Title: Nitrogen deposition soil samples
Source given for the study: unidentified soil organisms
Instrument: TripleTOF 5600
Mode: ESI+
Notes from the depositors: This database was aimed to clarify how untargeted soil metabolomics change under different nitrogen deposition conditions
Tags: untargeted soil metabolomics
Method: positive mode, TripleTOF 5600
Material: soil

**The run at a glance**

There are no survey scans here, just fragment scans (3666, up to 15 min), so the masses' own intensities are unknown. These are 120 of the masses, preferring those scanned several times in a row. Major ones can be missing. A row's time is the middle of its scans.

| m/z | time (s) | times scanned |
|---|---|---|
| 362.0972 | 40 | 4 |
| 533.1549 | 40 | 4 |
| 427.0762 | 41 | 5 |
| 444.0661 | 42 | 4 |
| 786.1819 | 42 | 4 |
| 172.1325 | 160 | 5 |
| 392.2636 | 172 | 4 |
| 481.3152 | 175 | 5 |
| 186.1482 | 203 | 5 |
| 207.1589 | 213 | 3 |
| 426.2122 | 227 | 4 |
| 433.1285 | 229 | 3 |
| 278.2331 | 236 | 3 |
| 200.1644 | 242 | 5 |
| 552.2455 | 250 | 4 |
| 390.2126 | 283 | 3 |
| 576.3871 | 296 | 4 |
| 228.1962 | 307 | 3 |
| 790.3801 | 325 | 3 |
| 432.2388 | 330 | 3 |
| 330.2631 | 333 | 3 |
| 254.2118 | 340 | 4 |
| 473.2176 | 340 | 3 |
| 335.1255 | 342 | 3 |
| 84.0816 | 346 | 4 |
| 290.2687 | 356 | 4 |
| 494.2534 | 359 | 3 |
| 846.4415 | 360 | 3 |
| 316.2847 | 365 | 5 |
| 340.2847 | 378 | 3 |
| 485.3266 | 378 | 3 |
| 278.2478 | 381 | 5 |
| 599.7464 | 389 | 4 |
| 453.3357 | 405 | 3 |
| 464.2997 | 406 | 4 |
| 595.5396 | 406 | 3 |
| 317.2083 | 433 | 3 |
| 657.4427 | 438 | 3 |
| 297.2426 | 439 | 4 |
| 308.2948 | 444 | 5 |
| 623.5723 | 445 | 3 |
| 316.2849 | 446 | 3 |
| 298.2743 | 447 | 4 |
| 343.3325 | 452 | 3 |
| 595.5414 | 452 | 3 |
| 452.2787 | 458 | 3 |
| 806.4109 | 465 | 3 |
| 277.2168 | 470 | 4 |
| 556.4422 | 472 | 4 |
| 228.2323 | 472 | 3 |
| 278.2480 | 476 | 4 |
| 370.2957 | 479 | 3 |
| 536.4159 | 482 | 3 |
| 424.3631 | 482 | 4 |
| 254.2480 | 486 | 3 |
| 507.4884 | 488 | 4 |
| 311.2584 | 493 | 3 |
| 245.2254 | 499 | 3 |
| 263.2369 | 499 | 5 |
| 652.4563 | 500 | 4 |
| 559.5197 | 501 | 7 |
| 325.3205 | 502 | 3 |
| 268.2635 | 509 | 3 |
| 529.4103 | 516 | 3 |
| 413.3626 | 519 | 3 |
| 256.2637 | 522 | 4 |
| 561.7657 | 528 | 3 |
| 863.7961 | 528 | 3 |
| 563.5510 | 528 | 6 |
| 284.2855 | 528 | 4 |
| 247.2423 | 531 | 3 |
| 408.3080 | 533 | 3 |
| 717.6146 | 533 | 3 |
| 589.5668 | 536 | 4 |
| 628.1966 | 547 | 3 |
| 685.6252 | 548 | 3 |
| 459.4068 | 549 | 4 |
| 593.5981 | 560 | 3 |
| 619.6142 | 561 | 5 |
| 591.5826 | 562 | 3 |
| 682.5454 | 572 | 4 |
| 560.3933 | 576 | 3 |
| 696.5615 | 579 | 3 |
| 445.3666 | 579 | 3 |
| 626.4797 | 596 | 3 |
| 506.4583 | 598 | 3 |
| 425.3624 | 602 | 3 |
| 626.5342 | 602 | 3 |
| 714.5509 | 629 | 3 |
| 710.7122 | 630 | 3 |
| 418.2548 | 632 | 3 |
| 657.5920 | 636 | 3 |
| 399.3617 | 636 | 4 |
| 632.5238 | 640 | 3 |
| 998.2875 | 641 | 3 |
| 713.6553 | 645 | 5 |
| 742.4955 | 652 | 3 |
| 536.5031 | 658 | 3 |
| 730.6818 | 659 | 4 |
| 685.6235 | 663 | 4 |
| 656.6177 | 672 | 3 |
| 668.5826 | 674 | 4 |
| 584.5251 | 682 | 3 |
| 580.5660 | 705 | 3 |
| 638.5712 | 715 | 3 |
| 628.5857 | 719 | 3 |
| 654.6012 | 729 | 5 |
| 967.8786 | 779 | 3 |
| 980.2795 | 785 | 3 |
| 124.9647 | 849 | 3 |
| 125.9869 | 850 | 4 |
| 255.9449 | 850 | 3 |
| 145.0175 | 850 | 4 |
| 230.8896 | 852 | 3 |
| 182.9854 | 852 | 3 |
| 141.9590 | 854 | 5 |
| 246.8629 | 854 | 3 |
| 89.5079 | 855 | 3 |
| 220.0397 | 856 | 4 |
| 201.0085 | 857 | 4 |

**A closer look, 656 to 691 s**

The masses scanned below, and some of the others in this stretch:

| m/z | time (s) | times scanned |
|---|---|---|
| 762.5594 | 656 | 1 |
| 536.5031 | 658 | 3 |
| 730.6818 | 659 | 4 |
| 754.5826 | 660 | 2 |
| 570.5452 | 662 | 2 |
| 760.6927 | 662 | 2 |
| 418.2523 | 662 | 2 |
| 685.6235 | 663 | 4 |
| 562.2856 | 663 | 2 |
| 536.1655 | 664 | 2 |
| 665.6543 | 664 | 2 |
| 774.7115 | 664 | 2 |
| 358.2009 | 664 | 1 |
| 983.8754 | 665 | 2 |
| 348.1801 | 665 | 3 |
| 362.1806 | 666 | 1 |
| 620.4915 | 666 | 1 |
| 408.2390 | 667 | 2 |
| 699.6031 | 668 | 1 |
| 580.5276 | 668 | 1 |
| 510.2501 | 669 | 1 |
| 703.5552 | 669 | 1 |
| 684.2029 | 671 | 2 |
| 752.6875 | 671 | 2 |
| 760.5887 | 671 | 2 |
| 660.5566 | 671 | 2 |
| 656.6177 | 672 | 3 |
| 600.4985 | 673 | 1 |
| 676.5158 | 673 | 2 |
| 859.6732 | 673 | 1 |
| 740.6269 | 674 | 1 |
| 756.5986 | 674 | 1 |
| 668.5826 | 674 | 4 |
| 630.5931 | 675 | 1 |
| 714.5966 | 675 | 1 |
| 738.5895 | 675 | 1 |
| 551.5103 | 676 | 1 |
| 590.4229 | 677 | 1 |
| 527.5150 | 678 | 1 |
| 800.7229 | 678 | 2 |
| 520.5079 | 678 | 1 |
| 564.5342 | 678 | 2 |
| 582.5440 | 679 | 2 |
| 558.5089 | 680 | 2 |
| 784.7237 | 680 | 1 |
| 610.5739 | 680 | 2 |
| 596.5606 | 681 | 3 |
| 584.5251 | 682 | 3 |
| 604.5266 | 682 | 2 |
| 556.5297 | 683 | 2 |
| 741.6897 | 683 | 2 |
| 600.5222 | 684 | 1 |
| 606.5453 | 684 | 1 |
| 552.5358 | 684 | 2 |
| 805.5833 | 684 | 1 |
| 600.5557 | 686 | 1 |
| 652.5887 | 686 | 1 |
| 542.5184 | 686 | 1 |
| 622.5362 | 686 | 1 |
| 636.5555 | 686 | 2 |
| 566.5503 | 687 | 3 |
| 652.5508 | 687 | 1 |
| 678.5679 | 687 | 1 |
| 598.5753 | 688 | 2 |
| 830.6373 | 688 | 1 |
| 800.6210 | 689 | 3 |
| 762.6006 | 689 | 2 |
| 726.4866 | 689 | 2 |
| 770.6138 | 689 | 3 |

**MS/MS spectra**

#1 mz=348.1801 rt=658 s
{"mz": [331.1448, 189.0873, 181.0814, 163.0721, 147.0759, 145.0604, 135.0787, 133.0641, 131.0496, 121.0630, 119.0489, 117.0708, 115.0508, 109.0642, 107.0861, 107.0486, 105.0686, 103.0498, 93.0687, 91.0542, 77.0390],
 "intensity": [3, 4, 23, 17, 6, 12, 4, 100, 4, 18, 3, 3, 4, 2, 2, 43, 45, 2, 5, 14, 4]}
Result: C19H26NO5+; most likely C19H22O5 as [M+NH4]+. No structure assigned.
Structure candidates for C19H22O5 [M+NH4]+, most likely first:
  OCC(O)COc1ccc(Cc2ccc(OCC3CO3)cc2)cc1 (0.13)
  OCC(O)COc1ccccc1Cc1ccccc1OCC1CO1 (0.06)
  OCC(O)COc1ccccc1Cc1ccc(OCC2CO2)cc1 (0.05)
  not listed (0.76)
Fragment ions:
  m/z 77.0390 C6H5+
  m/z 91.0542 C7H7+
  m/z 93.0687 C7H9+
  m/z 105.0686 C8H9+
  m/z 107.0486 C7H7O+
  m/z 131.0496 C9H7O+
  m/z 133.0641 C9H9O+

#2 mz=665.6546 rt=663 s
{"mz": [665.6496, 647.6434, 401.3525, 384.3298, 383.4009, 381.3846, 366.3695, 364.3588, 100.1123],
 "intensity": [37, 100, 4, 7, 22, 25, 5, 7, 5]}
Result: C42H85N2O3+; most likely C42H84N2O3 as [M+H]+. No structure assigned. Class: Fatty Acyls.
Structure candidates for C42H84N2O3 [M+H]+, most likely first:
  CCCCCCCCCCCCCCCCCC(=O)NCCCCCCNC(=O)CCCCCCCCCCC(O)CCCCCC (in silico) (0.16)
  CCCCCCCCCCCCCCCCCC(=O)NCCCCCCNC(=O)CC(O)CCCCCCCCCCCCCCC (in silico) (0.04)
  not listed (0.80)
Fragment ions:
  m/z 100.1123 C6H14N+
  m/z 364.3588 C24H46NO+
  m/z 381.3846 C24H49N2O+
  m/z 383.4009 C24H51N2O+
  m/z 647.6434 C42H83N2O2+ (loss of H2O)
  m/z 665.6496 C42H85N2O3+ precursor

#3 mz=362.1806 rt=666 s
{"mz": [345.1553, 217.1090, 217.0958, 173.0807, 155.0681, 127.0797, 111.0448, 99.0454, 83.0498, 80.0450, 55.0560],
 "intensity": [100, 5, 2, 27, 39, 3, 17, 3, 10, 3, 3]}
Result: C16H28NO8+; most likely C16H24O8 as [M+NH4]+. No structure assigned.
Structure candidates for C16H24O8 [M+NH4]+, most likely first:
  1,4,11,14-tetraoxacycloicosane-5,10,15,20-tetrone, O=C1CCCCC(=O)OCCOC(=O)CCCCC(=O)OCCO1 (0.33)
  1,6,11,16-tetraoxacycloicosane-2,5,12,15-tetrone, O=C1CCC(=O)OCCCCOC(=O)CCC(=O)OCCCCO1 (0.03)
  not listed (0.64)
Fragment ions:
  m/z 83.0498 C5H7O+
  m/z 111.0448 C6H7O2+
  m/z 173.0807 C8H13O4+
  m/z 345.1553 C16H25O8+ (loss of NH3)

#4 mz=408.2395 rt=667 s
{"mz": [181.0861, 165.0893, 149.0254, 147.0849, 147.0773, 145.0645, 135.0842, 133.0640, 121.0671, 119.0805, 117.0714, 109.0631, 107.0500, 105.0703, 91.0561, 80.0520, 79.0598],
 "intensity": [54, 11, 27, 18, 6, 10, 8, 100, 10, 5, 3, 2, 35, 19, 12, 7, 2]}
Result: Composition C22H34NO6+; not identified further.
Fragment ions:
  m/z 105.0703 C8H9+
  m/z 107.0500 C7H7O+
  m/z 133.0640 C9H9O+
  m/z 145.0645 C10H9O+
  m/z 181.0861 C10H13O3+

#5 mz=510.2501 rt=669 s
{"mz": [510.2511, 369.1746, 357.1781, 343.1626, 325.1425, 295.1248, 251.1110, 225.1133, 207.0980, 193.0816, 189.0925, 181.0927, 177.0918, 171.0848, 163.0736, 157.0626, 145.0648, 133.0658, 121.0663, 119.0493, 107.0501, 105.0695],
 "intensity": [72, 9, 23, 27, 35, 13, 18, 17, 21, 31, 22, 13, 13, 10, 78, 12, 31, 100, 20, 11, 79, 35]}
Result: Composition C29H36NO7+; not identified further. Class: Benzene and substituted derivatives.
Fragment ions:
  m/z 105.0695 C8H9+
  m/z 107.0501 C7H7O+
  m/z 119.0493 C8H7O+
  m/z 133.0658 C9H9O+
  m/z 145.0648 C10H9O+
  m/z 177.0918 C11H13O2+
  m/z 189.0925 C12H13O2+
  m/z 225.1133 C12H17O4+
  m/z 251.1110 C10H19O7+
  m/z 325.1425 C20H21O4+
  m/z 343.1626 C16H25NO7+•
  m/z 357.1781 C17H27NO7+•
  m/z 510.2511 C29H36NO7+ precursor

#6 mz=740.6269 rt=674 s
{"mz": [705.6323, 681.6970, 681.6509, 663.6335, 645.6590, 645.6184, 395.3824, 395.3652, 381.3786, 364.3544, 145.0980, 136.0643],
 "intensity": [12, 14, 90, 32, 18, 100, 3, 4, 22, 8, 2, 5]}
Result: Ion formula probably C44H83N3NaO4+. This ion alone may not settle the call.

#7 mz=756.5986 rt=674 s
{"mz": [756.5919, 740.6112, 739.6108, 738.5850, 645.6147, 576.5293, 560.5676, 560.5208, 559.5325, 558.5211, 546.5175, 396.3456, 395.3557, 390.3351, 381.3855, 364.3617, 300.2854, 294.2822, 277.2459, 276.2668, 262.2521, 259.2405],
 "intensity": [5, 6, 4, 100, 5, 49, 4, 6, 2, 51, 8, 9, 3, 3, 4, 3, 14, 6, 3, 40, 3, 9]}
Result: C43H82NO9+; most likely C43H81NO9 as [M+H]+. No structure assigned. Class: Sphingolipids.
Fragment ions:
  m/z 259.2405 C19H31+
  m/z 276.2668 C19H34N+
  m/z 396.3456 C24H46NO3+
  m/z 576.5293 C41H68O+•
  m/z 738.5850 C43H80NO8+ (loss of H2O)
  m/z 756.5919 C43H82NO9+ precursor

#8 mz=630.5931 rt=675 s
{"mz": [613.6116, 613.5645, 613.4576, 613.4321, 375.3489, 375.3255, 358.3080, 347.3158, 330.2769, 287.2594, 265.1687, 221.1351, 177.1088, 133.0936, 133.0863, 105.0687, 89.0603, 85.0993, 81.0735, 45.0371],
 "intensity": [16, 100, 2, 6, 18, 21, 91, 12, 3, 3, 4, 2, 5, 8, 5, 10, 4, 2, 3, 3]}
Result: Composition C40H76N3O2+; not identified further.
Fragment ions:
  m/z 105.0687 C8H9+
  m/z 347.3158 C23H41NO+•
  m/z 358.3080 C24H40NO+
  m/z 375.3255 C25H43O2+
  m/z 375.3489 C25H45NO+•
  m/z 613.5645 C40H73N2O2+ (loss of NH3)

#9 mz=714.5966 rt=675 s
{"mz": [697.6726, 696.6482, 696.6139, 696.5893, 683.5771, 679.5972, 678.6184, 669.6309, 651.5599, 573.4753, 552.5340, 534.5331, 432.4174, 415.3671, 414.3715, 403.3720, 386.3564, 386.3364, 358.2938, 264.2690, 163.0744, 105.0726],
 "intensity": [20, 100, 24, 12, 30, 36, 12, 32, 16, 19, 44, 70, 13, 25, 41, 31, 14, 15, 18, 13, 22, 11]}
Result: Precursor loses H2O to 696.5893, HCl to 678.6184, C6H12O6 to 534.5331.

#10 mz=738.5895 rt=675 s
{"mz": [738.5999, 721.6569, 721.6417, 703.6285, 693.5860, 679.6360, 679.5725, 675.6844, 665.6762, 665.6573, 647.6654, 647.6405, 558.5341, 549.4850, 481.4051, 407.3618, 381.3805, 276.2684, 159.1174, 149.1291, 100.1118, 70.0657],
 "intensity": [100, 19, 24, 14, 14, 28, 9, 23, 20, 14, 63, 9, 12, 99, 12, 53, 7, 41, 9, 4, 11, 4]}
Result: Ion formula probably C43H80NO8+.

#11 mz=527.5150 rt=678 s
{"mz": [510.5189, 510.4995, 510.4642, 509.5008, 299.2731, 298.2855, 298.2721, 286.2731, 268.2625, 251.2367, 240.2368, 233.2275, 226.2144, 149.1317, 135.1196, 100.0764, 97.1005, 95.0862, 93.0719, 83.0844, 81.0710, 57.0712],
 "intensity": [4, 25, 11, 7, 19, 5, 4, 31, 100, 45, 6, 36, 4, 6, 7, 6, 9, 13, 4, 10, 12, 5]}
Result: Ion formula probably C32H67N2O3+.
Fragment ions:
  m/z 81.0710 C6H9+
  m/z 83.0844 C6H11+
  m/z 95.0862 C7H11+
  m/z 97.1005 C7H13+
  m/z 100.0764 C5H10NO+
  m/z 149.1317 C11H17+
  m/z 233.2275 C17H29+
  m/z 251.2367 C17H31O+
  m/z 268.2625 C17H34NO+
  m/z 286.2731 C17H36NO2+
  m/z 298.2721 C18H36NO2+
  m/z 509.5008 C32H65N2O2+ (loss of H2O)

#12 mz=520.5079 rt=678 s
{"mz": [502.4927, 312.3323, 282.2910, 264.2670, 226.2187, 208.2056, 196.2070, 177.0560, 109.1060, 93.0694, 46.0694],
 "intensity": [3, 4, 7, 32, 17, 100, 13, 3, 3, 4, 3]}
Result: [M+H-H2O]+ of Cer 34:1;O2, C34H67NO3 (rule-based lipid annotation).
Fragment ions:
  m/z 196.2070 C13H26N+
  m/z 208.2056 C14H26N+
  m/z 264.2670 C18H34N+

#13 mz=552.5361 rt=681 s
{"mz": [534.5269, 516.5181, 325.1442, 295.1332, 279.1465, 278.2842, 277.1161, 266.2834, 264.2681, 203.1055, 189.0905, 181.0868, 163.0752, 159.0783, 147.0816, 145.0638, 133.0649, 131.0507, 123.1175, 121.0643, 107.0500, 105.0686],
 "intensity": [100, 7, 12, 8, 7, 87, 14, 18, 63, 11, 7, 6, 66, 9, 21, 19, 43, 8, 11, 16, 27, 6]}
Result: Composition C35H70NO3+; not identified further.
Fragment ions:
  m/z 107.0500 C7H7O+
  m/z 121.0643 C8H9O+
  m/z 123.1175 C9H15+
  m/z 133.0649 C9H9O+
  m/z 147.0816 C10H11O+
  m/z 264.2681 C18H34N+
  m/z 266.2834 C18H36N+
  m/z 278.2842 C19H36N+
  m/z 534.5269 C35H68NO2+ (loss of H2O)

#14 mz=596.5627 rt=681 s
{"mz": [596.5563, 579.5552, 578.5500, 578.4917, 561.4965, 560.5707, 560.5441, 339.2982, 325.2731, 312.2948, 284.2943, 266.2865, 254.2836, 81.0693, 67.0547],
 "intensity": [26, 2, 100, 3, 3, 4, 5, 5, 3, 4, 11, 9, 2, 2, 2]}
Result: C37H74NO4+; most likely C37H73NO4 as [M+H]+. No structure assigned. Class: Sphingolipids.
Fragment ions:
  m/z 284.2943 C18H38NO+
  m/z 560.5441 C37H70NO2+ (loss of 2 H2O)
  m/z 578.5500 C37H72NO3+ (loss of H2O)
  m/z 596.5563 C37H74NO4+ precursor

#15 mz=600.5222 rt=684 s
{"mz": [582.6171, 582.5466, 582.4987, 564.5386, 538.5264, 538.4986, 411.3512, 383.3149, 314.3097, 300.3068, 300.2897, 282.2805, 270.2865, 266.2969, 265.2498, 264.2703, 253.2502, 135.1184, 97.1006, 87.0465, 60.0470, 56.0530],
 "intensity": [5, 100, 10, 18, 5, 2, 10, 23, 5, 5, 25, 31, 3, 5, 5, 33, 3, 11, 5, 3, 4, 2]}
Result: Precursor ion composition C35H70NO6+; no structure assigned.
Fragment ions:
  m/z 97.1006 C7H13+
  m/z 264.2703 C18H34N+
  m/z 282.2805 C18H36NO+
  m/z 300.2897 C18H38NO2+
  m/z 383.3149 C23H43O4+

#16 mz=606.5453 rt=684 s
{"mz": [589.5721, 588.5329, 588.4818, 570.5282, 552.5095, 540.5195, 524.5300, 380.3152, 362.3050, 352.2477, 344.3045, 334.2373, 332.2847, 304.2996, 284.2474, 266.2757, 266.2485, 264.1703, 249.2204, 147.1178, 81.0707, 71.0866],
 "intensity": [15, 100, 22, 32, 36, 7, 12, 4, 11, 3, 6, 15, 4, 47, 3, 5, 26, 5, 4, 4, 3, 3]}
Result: Composition C38H72NO4+; not identified further.
Fragment ions:
  m/z 266.2485 C17H32NO+
  m/z 304.2996 C21H38N+
  m/z 362.3050 C23H40NO2+
  m/z 570.5282 C38H68NO2+ (loss of 2 H2O)
  m/z 588.5329 C38H70NO3+ (loss of H2O)

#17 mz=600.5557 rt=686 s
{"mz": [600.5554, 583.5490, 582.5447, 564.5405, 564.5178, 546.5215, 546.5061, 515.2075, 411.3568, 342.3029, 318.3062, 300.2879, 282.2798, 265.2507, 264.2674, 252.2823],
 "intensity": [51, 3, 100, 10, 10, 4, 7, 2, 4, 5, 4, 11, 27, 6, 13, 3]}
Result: C36H74NO5+; most likely C36H73NO5 as [M+H]+. No structure assigned.
Fragment ions:
  m/z 264.2674 C18H34N+
  m/z 265.2507 C18H33O+
  m/z 282.2798 C18H36NO+
  m/z 300.2879 C18H38NO2+
  m/z 342.3029 C20H40NO3+
  m/z 546.5061 C32H68NO5+ (loss of C4H6)
  m/z 546.5215 C36H68NO2+ (loss of 3 H2O)
  m/z 582.5447 C36H72NO4+ (loss of H2O)
  m/z 600.5554 C36H74NO5+ precursor

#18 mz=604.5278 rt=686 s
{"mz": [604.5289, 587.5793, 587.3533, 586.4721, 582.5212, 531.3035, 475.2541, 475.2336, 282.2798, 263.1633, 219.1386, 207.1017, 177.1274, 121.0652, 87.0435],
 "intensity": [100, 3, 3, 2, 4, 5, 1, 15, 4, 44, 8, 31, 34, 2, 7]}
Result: Ion formula probably C38H70NO4+.
Fragment ions:
  m/z 87.0435 C4H7O2+
  m/z 121.0652 C8H9O+
  m/z 177.1274 C12H17O+
  m/z 207.1017 C12H15O3+
  m/z 219.1386 C14H19O2+
  m/z 263.1633 C16H23O3+
  m/z 282.2798 C18H36NO+
  m/z 604.5289 C38H70NO4+ precursor

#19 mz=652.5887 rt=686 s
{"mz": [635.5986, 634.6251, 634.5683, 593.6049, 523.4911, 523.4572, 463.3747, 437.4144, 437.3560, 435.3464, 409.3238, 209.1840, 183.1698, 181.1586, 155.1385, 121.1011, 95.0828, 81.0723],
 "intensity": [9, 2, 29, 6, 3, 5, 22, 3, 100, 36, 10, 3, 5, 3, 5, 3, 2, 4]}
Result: Ion formula probably C40H78NO5+. This ion alone may not settle the call. Much of the strong signal is not assigned to this ion.

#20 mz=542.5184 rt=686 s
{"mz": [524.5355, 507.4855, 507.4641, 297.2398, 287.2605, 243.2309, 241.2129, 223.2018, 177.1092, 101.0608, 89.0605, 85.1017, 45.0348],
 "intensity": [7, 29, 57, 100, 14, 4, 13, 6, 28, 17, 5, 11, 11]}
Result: Ion formula probably C33H68NO4+. This scan alone may not settle the call.

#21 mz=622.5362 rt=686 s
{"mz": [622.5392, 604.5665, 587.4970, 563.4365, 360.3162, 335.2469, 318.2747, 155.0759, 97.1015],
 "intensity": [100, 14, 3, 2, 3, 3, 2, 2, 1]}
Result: Elutes with scan 17, and the two masses fit one molecule, C36H73NO5, as [M+H]+ there and [M+Na]+ here. So this ion is probably C36H73NNaO5+.

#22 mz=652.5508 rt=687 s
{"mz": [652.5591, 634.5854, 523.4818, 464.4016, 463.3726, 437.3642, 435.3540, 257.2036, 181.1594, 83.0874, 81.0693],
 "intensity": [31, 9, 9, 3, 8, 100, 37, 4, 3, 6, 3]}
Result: Composition C39H74NO6+; not identified further. This scan alone may not settle the call.
Fragment ions:
  m/z 437.3642 C27H49O4+

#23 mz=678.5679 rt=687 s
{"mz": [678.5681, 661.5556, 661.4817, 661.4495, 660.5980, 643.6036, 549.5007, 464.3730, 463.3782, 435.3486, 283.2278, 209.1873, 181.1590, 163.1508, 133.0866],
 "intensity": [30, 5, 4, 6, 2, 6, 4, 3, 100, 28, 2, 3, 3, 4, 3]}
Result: [M+NH4]+ of TG 38:3, C41H72O6 (rule-based lipid annotation).
Fragment ions:
  m/z 435.3486 C27H47O4+
  m/z 463.3782 C29H51O4+
  m/z 549.5007 C39H65O+
  m/z 678.5681 C41H76NO6+ precursor

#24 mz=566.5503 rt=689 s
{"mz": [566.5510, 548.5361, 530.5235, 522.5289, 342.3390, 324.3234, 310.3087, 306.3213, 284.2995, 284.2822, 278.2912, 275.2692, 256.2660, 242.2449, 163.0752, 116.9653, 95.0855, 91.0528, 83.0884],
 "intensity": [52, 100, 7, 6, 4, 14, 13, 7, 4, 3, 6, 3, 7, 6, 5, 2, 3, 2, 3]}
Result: C36H72NO3+; most likely C36H71NO3 as [M+H]+. No structure assigned. This scan alone may not settle the call.
Fragment ions:
  m/z 310.3087 C20H40NO+
  m/z 548.5361 C36H70NO2+ (loss of H2O)
  m/z 566.5510 C36H72NO3+ precursor

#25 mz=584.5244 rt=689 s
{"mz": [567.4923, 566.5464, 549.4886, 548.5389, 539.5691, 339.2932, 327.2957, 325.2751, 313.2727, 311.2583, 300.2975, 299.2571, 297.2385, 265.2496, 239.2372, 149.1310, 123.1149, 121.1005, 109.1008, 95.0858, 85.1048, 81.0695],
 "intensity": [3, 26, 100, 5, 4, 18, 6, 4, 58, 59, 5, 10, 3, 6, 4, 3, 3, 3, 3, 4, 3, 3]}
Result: DG 16:0_16:1, C35H66O5, [M+NH4]+; diacylglycerol by its class-specific fragments. Chain lengths come from the fragments; sn-positions and double-bond positions are open.
Fragment ions:
  m/z 95.0858 C7H11+
  m/z 299.2571 C18H35O3+
  m/z 311.2583 C19H35O3+
  m/z 313.2727 C19H37O3+
  m/z 325.2751 C20H37O3+
  m/z 549.4886 C35H65O4+ (loss of H2O + NH3)

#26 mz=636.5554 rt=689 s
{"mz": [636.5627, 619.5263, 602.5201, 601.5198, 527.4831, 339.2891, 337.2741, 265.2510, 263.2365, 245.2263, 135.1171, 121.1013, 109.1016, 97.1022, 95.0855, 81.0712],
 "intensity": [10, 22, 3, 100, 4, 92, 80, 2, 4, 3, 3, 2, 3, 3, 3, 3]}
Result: diacylglycerol; DG 18:1_18:2; C39H70O5; [M+NH4]+. Double-bond positions are not determined.
Fragment ions:
  m/z 263.2365 C18H31O+
  m/z 337.2741 C21H37O3+
  m/z 339.2891 C21H39O3+
  m/z 527.4831 C36H63O2+
  m/z 601.5198 C39H69O4+ (loss of H2O + NH3)
  m/z 619.5263 C39H71O5+ (loss of NH3)
  m/z 636.5627 C39H74NO5+ precursor

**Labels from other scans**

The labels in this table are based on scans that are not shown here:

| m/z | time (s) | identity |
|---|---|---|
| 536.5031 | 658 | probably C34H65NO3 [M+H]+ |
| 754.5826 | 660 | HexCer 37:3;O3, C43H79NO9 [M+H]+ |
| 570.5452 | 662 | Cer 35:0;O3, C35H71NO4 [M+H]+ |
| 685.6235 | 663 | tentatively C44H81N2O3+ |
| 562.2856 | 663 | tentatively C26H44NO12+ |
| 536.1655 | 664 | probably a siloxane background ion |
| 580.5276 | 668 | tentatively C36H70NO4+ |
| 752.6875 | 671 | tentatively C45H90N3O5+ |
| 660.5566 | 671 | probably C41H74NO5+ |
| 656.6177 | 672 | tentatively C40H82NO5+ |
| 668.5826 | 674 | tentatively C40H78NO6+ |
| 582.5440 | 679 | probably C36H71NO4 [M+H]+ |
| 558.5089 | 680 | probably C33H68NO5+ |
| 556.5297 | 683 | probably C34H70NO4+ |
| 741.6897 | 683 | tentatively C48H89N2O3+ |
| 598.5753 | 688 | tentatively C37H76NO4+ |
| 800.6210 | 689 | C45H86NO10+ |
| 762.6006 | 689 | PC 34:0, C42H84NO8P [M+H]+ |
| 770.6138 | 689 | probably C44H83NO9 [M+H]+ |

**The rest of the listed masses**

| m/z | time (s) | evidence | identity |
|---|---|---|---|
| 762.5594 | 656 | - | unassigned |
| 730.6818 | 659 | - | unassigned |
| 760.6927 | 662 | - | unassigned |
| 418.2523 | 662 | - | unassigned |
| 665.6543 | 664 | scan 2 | probably C42H84N2O3 [M+H]+ |
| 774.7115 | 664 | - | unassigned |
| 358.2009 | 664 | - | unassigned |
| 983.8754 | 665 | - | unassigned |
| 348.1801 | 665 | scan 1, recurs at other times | probably C19H22O5 [M+NH4]+ (perhaps background, or a peak's tail) |
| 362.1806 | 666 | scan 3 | probably C16H24O8 [M+NH4]+ |
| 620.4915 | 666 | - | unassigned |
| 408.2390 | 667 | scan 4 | C22H34NO6+ |
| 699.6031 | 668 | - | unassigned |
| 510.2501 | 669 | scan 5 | C29H36NO7+ |
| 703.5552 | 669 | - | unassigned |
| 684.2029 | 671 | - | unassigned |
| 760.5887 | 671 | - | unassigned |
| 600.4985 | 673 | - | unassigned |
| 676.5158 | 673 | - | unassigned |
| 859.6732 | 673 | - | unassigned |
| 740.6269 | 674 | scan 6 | tentatively C44H83N3NaO4+ |
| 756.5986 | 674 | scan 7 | probably C43H81NO9 [M+H]+ |
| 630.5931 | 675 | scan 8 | C40H76N3O2+ |
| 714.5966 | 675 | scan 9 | unassigned |
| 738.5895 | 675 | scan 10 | tentatively C43H80NO8+ |
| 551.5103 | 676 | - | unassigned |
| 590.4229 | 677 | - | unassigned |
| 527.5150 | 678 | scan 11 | tentatively C32H67N2O3+ |
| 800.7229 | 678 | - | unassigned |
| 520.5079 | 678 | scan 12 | Cer 34:1;O2, C34H67NO3 [M+H-H2O]+ |
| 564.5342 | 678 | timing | probably [M+H-H2O]+ of the molecule that gives 582.5440 (C36H71NO4) |
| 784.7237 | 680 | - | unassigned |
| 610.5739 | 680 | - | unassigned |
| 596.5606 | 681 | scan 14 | probably C37H73NO4 [M+H]+ |
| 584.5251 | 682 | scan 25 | DG 16:0_16:1, C35H66O5 [M+NH4]+ |
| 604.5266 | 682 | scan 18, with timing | tentatively C38H70NO4+, though it may just be [M+Na]+ of the molecule that gives 582.5440 (C36H71NO4) |
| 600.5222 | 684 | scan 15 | C35H70NO6+ |
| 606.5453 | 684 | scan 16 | C38H72NO4+ |
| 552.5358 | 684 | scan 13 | C35H70NO3+ |
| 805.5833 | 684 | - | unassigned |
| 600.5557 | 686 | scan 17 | probably C36H73NO5 [M+H]+ |
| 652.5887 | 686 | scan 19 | tentatively C40H78NO5+ (the spectrum may be mixed) |
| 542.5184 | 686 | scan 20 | tentatively C33H68NO4+ |
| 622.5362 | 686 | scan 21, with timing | probably [M+Na]+ of the molecule that gives 600.5557 (C36H73NO5) |
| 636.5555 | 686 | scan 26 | DG 18:1_18:2, C39H70O5 [M+NH4]+ |
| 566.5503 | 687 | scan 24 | probably C36H71NO3 [M+H]+ |
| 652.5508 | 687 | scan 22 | probably C39H74NO6+ |
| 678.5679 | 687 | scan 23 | TG 38:3, C41H72O6 [M+NH4]+ |
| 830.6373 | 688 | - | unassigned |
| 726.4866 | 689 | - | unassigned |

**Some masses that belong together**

- At 679 s, 2 masses probably come from one molecule, C36H71NO4: 582.5440 [M+H]+ and 564.5342 [M+H-H2O]+.
- At 686 s, 2 masses probably come from one molecule, C36H73NO5: 600.5557 [M+H]+ and 622.5362 [M+Na]+.